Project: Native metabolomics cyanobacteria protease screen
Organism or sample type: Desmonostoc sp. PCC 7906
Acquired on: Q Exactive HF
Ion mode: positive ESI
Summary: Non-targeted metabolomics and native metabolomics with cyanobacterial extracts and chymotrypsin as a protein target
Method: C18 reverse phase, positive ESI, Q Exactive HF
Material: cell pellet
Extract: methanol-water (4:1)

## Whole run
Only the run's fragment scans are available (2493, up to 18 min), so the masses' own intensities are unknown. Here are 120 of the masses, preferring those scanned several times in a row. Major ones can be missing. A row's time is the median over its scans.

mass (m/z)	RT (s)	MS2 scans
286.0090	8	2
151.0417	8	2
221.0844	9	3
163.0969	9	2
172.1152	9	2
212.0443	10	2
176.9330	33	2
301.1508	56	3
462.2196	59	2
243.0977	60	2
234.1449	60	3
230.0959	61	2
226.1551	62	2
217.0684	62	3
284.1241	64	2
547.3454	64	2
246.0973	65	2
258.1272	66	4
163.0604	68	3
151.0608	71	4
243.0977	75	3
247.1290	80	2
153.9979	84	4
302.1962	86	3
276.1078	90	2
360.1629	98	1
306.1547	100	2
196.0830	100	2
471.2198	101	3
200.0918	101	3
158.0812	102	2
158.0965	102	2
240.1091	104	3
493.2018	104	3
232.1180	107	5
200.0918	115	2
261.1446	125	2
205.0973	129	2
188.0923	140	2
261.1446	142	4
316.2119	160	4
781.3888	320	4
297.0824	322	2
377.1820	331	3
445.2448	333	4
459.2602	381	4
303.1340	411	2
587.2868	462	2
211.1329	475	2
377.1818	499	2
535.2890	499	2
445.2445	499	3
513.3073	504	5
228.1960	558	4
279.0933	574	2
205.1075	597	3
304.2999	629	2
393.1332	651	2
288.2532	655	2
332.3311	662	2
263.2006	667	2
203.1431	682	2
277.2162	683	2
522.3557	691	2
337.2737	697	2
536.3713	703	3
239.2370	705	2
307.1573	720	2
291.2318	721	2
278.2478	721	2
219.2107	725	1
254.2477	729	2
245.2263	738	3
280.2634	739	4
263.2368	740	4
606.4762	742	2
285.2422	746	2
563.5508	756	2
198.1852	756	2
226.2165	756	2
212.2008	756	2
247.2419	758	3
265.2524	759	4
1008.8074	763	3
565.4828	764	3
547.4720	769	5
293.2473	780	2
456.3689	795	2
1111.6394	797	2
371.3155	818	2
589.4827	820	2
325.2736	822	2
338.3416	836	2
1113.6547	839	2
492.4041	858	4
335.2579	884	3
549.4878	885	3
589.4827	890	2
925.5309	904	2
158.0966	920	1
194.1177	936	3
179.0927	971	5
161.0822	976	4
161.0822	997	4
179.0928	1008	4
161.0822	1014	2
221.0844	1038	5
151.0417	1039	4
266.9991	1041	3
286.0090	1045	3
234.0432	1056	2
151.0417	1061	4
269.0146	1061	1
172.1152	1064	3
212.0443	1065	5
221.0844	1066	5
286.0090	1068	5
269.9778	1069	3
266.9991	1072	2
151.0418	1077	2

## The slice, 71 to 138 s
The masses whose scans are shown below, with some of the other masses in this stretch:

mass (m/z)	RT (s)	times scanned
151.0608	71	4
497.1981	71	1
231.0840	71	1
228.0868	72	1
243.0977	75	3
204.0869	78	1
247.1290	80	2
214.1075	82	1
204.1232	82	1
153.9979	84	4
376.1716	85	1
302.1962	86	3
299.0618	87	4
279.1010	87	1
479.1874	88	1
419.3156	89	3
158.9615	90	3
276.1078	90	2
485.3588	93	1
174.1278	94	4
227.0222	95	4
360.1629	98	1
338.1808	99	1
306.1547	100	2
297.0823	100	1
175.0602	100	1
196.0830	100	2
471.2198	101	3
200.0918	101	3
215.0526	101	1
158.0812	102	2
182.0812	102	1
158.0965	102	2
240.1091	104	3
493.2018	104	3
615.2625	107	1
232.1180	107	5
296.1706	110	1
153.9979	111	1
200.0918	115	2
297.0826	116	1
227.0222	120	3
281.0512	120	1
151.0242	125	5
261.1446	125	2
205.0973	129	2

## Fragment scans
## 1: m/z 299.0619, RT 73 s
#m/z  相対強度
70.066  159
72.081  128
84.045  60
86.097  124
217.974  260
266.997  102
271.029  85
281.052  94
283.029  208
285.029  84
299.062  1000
Losses from the precursor: H2O to 281.052. Fragments with one fitting formula: 86.097 C5H12N+, 72.081 C4H10N+, 70.066 C4H8N+. Formula: undetermined. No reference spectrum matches.

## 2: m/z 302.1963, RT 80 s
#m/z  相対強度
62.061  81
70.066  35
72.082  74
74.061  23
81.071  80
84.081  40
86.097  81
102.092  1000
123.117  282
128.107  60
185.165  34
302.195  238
Tentatively CC1(C)CC(OC(=O)CCC(=O)O)CC(C)(C)N1CCO (C15H27NO5, [M+H]+).
Possible structures for C15H27NO5 [M+H]+ (probability): CC1(C)CC(OC(=O)CCC(=O)O)CC(C)(C)N1CCO (0.64) | CC1(C)CC(O)CC(C)(C)N1CCOC(=O)CCC(=O)O (0.05) | CCON1C(C)(C)CC(OC(=O)CCC(=O)O)CC1(C)C (0.04) | CC(O)N1C(C)(C)CC(OC(=O)CCC(=O)O)CC1(C)C (0.03) | not listed (0.24)
Assigned peaks: 302.195 = C15H28NO5+ (precursor) | 128.107 = C7H14NO+ loss of C8H14O4 | 123.117 = C9H15+ loss of C6H13NO5 | 102.092 = C5H12NO+ | 86.097 = C5H12N+ | 81.071 = C6H9+ | 72.082 = C4H10N+ | 62.061 = C2H8NO+

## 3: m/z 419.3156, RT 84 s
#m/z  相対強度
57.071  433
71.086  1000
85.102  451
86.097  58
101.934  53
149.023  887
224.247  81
Formula candidates: C26H43O4+ 0.80. If right, neutral C26H42O4, [M+H]+. Under C26H43O4+: assigned ions: 149.023 C8H5O3+, 85.102 C6H13+, 71.086 C5H11+, 57.071 C4H9+. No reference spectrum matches.

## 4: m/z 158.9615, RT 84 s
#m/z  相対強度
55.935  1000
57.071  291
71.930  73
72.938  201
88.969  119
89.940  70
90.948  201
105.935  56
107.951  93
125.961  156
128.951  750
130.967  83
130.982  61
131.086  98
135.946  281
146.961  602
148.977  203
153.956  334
Likely salt cluster ion.

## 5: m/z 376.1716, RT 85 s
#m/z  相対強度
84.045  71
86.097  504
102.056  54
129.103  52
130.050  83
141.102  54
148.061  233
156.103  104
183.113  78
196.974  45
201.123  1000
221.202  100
C15H26N3O8+; most likely C15H25N3O8 as [M+H]+. No structure assigned.
Possible structures for C15H25N3O8 [M+H]+ (probability): Asp-Ile-Glu, CCC(C)C(NC(=O)C(N)CC(=O)O)C(=O)NC(CCC(=O)O)C(=O)O (0.07) | Asp-Leu-Glu, CC(C)CC(NC(=O)C(N)CC(=O)O)C(=O)NC(CCC(=O)O)C(=O)O (0.05) | not listed (0.88)
Assigned peaks: 201.123 = C9H17N2O3+ loss of C6H9NO5 | 183.113 = C9H15N2O2+ loss of C6H11NO6 | 156.103 = C8H14NO2+ | 148.061 = C5H10NO4+ | 141.102 = C7H13N2O+ | 130.050 = C5H8NO3+ | 129.103 = C6H13N2O+ | 102.056 = C4H8NO2+ | 86.097 = C5H12N+ | 84.045 = C4H6NO+

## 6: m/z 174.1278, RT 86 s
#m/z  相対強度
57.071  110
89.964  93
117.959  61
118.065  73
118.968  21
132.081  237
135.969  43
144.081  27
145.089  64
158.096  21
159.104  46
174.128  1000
Tentatively 2,2,4-Trimethyl-1,2-dihydroquinoline, CC1=CC(C)(C)Nc2ccccc21 (C12H15N, [M+H]+).
Possible structures for C12H15N [M+H]+ (probability): 2,2,4-Trimethyl-1,2-dihydroquinoline, CC1=CC(C)(C)Nc2ccccc21 (0.65) | 3-tert-butyl-1H-indole, CC(C)(C)c1c[nH]c2ccccc12 (0.06) | 2-tert-butyl-3H-indole, CC(C)(C)C1=Nc2ccccc2C1 (0.04) | not listed (0.25)
Assigned peaks: 174.128 = C12H16N+ (precursor) | 159.104 = C11H13N+• | 145.089 = C10H11N+• | 144.081 = C10H10N+ loss of C2H6 | 132.081 = C9H10N+ loss of C3H6 | 118.065 = C8H8N+ loss of C4H8 | 57.071 = C4H9+ loss of C8H7N

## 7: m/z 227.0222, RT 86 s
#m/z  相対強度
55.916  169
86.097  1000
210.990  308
Likely inorganic or metal-containing ion. This scan alone may not settle the call.

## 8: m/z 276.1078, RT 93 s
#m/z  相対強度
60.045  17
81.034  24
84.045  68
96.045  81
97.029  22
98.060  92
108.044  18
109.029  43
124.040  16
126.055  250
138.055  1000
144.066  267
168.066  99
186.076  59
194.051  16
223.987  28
Ion formula C11H18NO7+; adduct and structure open.
Assigned peaks: 186.076 = C8H12NO4+ loss of C3H6O3 | 168.066 = C8H10NO3+ loss of C3H8O4 | 144.066 = C6H10NO3+ loss of C5H8O4 | 138.055 = C7H8NO2+ loss of C4H10O5 | 126.055 = C6H8NO2+ loss of C5H10O5 | 109.029 = C6H5O2+ loss of C5H13NO5 | 98.060 = C5H8NO+ loss of C6H10O6 | 96.045 = C5H6NO+ loss of C6H12O6 | 84.045 = C4H6NO+ loss of C7H12O6

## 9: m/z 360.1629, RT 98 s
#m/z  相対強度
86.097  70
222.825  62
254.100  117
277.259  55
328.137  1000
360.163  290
Losses from the precursor: CH4O to 328.137. Fragments with one fitting formula: 86.097 C5H12N+. Formula candidates: C20H26NO3S+ 0.36. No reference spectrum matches.

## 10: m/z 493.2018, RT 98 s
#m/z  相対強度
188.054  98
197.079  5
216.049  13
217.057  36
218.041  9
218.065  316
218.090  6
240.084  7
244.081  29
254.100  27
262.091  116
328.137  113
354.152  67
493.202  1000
Formula: undetermined. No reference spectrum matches.

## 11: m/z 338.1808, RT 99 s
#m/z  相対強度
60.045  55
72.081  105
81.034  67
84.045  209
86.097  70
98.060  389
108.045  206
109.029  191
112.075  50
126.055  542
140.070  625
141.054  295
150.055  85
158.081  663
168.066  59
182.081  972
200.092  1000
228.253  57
Fragments with one fitting formula: 168.066 C8H10NO3+, 158.081 C7H12NO3+, 126.055 C6H8NO2+, 109.029 C6H5O2+, 108.045 C6H6NO+, 98.060 C5H8NO+, 84.045 C4H6NO+, 81.034 C5H5O+, 72.081 C4H10N+. Formula: undetermined. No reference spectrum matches.

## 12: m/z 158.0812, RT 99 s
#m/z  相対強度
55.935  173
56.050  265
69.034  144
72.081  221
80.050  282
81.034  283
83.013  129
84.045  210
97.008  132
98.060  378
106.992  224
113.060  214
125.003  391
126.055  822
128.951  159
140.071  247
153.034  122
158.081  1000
Ion formula C7H12NO3+; adduct and structure open. May be an in-source fragment.
Assigned peaks: 158.081 = C7H12NO3+ (precursor) | 140.071 = C7H10NO2+ loss of H2O | 126.055 = C6H8NO2+ loss of CH4O | 113.060 = C6H9O2+ loss of CH3NO | 98.060 = C5H8NO+ loss of C2H4O2 | 84.045 = C4H6NO+ loss of C3H6O2 | 83.013 = C4H3O2+ loss of C3H9NO | 81.034 = C5H5O+ loss of C2H7NO2 | 80.050 = C5H6N+ loss of C2H6O3 | 72.081 = C4H10N+ loss of C3H2O3 | 69.034 = C4H5O+ loss of C3H7NO2 | 56.050 = C3H6N+ loss of C4H6O3

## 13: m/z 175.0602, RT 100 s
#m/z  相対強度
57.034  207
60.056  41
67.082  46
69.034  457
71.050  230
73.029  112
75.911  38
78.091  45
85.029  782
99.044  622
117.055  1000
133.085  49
Ion formula C7H11O5+; adduct and structure open.
Assigned peaks: 117.055 = C5H9O3+ loss of C2H2O2 | 99.044 = C5H7O2+ loss of C2H4O3 | 85.029 = C4H5O2+ loss of C3H6O3 | 73.029 = C3H5O2+ loss of C4H6O3 | 71.050 = C4H7O+ loss of C3H4O4 | 69.034 = C4H5O+ loss of C3H6O4 | 57.034 = C3H5O+ loss of C4H6O4

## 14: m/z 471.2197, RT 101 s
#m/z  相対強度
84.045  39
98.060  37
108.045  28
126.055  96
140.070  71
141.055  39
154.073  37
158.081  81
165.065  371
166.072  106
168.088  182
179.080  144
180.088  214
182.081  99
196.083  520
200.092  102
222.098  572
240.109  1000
Fragments with one fitting formula: 168.088 C6H10N5O+, 158.081 C7H12NO3+, 126.055 C6H8NO2+. Formula: undetermined. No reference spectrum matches.

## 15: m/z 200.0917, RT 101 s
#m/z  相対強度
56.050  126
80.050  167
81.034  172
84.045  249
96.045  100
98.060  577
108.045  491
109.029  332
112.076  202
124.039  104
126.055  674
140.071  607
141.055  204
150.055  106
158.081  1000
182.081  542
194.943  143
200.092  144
Ion formula C9H14NO4+; adduct and structure open.
Assigned peaks: 200.092 = C9H14NO4+ (precursor) | 182.081 = C9H12NO3+ loss of H2O | 158.081 = C7H12NO3+ loss of C2H2O | 150.055 = C8H8NO2+ | 141.055 = C7H9O3+ loss of C2H5NO | 140.071 = C7H10NO2+ loss of C2H4O2 | 126.055 = C6H8NO2+ loss of C3H6O2 | 124.039 = C6H6NO2+ loss of C3H8O2 | 112.076 = C6H10NO+ loss of C3H4O3 | 109.029 = C6H5O2+ loss of C3H9NO2 | 108.045 = C6H6NO+ loss of C3H8O3 | 98.060 = C5H8NO+ loss of C4H6O3 | 96.045 = C5H6NO+ loss of C4H8O3 | 84.045 = C4H6NO+ loss of C5H8O3 | 81.034 = C5H5O+ loss of C4H9NO3 | 80.050 = C5H6N+ loss of C4H8O4 | 56.050 = C3H6N+ loss of C6H8O4

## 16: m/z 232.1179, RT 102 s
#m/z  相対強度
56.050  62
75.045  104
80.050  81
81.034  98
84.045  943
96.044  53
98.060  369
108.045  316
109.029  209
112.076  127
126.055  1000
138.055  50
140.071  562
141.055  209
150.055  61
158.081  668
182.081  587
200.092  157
Ion formula C10H18NO5+; adduct and structure open.
Assigned peaks: 200.092 = C9H14NO4+ loss of CH4O | 182.081 = C9H12NO3+ | 158.081 = C7H12NO3+ loss of C3H6O2 | 150.055 = C8H8NO2+ | 141.055 = C7H9O3+ loss of C3H9NO2 | 140.071 = C7H10NO2+ loss of C3H8O3 | 138.055 = C7H8NO2+ | 126.055 = C6H8NO2+ loss of C4H10O3 | 112.076 = C6H10NO+ loss of C4H8O4 | 109.029 = C6H5O2+ | 108.045 = C6H6NO+ | 98.060 = C5H8NO+ loss of C5H10O4 | 96.044 = C5H6NO+ loss of C5H12O4 | 84.045 = C4H6NO+ loss of C6H12O4 | 81.034 = C5H5O+ loss of C5H13NO4 | 80.050 = C5H6N+ loss of C5H12O5 | 75.045 = C3H7O2+ loss of C7H11NO3 | 56.050 = C3H6N+ loss of C7H12O5

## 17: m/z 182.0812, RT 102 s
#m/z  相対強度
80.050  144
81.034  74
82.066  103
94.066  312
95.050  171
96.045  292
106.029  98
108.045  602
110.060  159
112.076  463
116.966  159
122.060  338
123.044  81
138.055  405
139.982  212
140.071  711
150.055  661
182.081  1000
Ion formula C9H12NO3+; adduct and structure open.
Assigned peaks: 182.081 = C9H12NO3+ (precursor) | 150.055 = C8H8NO2+ loss of CH4O | 140.071 = C7H10NO2+ loss of C2H2O | 138.055 = C7H8NO2+ loss of C2H4O | 123.044 = C7H7O2+ loss of C2H5NO | 122.060 = C7H8NO+ loss of C2H4O2 | 112.076 = C6H10NO+ loss of C3H2O2 | 110.060 = C6H8NO+ loss of C3H4O2 | 108.045 = C6H6NO+ loss of C3H6O2 | 106.029 = C6H4NO+ loss of C3H8O2 | 96.045 = C5H6NO+ loss of C4H6O2 | 95.050 = C6H7O+ loss of C3H5NO2 | 94.066 = C6H8N+ loss of C3H4O3 | 82.066 = C5H8N+ loss of C4H4O3 | 81.034 = C5H5O+ loss of C4H7NO2 | 80.050 = C5H6N+ loss of C4H6O3

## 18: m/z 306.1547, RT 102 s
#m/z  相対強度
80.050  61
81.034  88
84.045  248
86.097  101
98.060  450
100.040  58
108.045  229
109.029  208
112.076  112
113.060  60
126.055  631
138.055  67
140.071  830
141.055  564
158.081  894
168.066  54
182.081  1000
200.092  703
C13H24NO7+; most likely C13H23NO7 as [M+H]+. No structure assigned. Class: Organooxygen compounds.
Assigned peaks: 200.092 = C9H14NO4+ loss of C4H10O3 | 168.066 = C8H10NO3+ | 158.081 = C7H12NO3+ loss of C6H12O4 | 141.055 = C7H9O3+ loss of C6H15NO4 | 140.071 = C7H10NO2+ loss of C6H14O5 | 138.055 = C7H8NO2+ | 126.055 = C6H8NO2+ loss of C7H16O5 | 113.060 = C6H9O2+ loss of C7H15NO5 | 112.076 = C6H10NO+ loss of C7H14O6 | 109.029 = C6H5O2+ | 108.045 = C6H6NO+ | 100.040 = C4H6NO2+ | 98.060 = C5H8NO+ | 86.097 = C5H12N+ | 84.045 = C4H6NO+ | 81.034 = C5H5O+ | 80.050 = C5H6N+

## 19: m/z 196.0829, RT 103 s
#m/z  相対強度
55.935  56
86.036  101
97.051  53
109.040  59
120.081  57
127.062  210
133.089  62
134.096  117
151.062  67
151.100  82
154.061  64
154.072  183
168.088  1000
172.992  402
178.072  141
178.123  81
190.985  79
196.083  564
Ion formula C7H10N5O2+; adduct and structure open. May be an in-source fragment.
Assigned peaks: 196.083 = C7H10N5O2+ (precursor) | 178.072 = C7H8N5O+ loss of H2O | 168.088 = C6H10N5O+ loss of CO | 154.072 = C5H8N5O+ loss of C2H2O | 154.061 = C6H8N3O2+ loss of CH2N2 | 151.062 = C6H7N4O+ loss of CH3NO | 127.062 = C4H7N4O+ loss of C3H3NO | 109.040 = C5H5N2O+ loss of C2H5N3O

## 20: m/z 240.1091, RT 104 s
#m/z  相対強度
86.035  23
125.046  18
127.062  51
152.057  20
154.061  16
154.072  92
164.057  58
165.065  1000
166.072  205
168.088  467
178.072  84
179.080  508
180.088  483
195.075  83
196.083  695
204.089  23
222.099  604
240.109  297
Level 2: Dihydrobiopterin | C9H13N5O3 | [M+H]+ | N1=C(C(O)C(C)O)CNc2[nH]c(N)nc(=O)c21.
Assigned peaks: 240.109 = C9H14N5O3+ (precursor) | 222.099 = C9H12N5O2+ loss of H2O | 204.089 = C9H10N5O+ loss of 2 H2O | 196.083 = C7H10N5O2+ loss of C2H4O | 180.088 = C7H10N5O+ loss of C2H4O2 | 179.080 = C7H9N5O+• | 178.072 = C7H8N5O+ loss of C2H6O2 | 168.088 = C6H10N5O+ loss of C3H4O2 | 166.072 = C6H8N5O+ (*C1=Nc2c([nH]c(N)nc2=O)NC1) | 165.065 = C6H7N5O+• | 164.057 = C6H6N5O+ (*C1=Nc2c([nH]c(N)nc2=O)NC1) | 154.072 = C5H8N5O+ loss of C4H6O2 | 154.061 = C6H8N3O2+ loss of C3H6N2O | 152.057 = C5H6N5O+ loss of C4H8O2 | 127.062 = C4H7N4O+ loss of C5H7NO2

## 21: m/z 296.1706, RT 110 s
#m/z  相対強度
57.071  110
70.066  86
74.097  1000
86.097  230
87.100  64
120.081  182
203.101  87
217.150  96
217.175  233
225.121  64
Fragments with one fitting formula: 86.097 C5H12N+, 74.097 C4H12N+, 70.066 C4H8N+, 57.071 C4H9+. Formula candidates: C12H26NO7+ 0.70. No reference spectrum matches.

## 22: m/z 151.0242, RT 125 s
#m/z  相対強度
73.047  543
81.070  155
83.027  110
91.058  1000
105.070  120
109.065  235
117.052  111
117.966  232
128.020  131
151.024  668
Formula: undetermined. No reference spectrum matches.

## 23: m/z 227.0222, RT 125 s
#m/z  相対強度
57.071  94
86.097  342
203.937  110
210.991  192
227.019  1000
Likely inorganic or metal-containing ion. This scan alone may not settle the call.

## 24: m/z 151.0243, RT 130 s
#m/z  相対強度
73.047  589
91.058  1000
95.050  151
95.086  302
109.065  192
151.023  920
Formula: undetermined. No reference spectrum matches.

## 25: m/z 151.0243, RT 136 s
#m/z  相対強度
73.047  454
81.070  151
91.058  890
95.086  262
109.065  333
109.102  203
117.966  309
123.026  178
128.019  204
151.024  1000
Formula: undetermined. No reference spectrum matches.

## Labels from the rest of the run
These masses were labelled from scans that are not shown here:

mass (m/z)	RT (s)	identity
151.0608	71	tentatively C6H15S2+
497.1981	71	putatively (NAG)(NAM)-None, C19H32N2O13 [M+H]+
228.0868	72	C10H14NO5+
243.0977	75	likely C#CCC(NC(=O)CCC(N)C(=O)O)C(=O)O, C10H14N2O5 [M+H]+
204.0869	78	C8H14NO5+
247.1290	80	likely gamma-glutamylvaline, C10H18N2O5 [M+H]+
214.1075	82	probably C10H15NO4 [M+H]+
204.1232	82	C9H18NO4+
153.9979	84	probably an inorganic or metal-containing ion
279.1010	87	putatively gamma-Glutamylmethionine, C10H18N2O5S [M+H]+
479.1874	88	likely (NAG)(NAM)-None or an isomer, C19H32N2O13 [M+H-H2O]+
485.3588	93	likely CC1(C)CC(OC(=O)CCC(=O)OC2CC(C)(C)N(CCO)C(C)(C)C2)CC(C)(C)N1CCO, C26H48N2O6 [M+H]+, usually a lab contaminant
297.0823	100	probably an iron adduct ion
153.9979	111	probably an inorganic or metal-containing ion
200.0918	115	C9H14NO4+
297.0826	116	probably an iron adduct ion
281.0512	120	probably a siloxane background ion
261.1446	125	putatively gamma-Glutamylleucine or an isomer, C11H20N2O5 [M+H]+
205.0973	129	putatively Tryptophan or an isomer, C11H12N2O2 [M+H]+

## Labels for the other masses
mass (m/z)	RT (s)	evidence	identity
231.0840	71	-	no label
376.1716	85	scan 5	probably C15H25N3O8 [M+H]+
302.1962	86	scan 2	tentatively CC1(C)CC(OC(=O)CCC(=O)O)CC(C)(C)N1CCO, C15H27NO5 [M+H]+, usually a lab contaminant
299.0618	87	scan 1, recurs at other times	no label (perhaps background, or a peak's tail)
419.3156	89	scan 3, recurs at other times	no label (perhaps background, or a peak's tail)
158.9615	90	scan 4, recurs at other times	probably a salt cluster ion (perhaps background, or a peak's tail)
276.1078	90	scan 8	C11H18NO7+
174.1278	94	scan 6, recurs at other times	tentatively 2,2,4-Trimethyl-1,2-dihydroquinoline, C12H15N [M+H]+, usually a lab contaminant (perhaps background, or a peak's tail)
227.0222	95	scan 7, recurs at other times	probably an inorganic or metal-containing ion (perhaps background, or a peak's tail)
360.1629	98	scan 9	no label
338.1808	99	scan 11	no label
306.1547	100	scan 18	probably C13H23NO7 [M+H]+
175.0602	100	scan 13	C7H11O5+
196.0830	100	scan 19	C7H10N5O2+
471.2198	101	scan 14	no label
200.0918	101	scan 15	C9H14NO4+
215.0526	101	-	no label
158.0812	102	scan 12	C7H12NO3+
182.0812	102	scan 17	C9H12NO3+
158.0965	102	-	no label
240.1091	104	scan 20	putatively Dihydrobiopterin, C9H13N5O3 [M+H]+
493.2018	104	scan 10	no label
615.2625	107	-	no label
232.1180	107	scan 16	C10H18NO5+
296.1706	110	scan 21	no label
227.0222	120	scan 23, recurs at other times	probably an inorganic or metal-containing ion (perhaps background, or a peak's tail)
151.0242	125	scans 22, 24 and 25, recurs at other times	no label (perhaps background, or a peak's tail)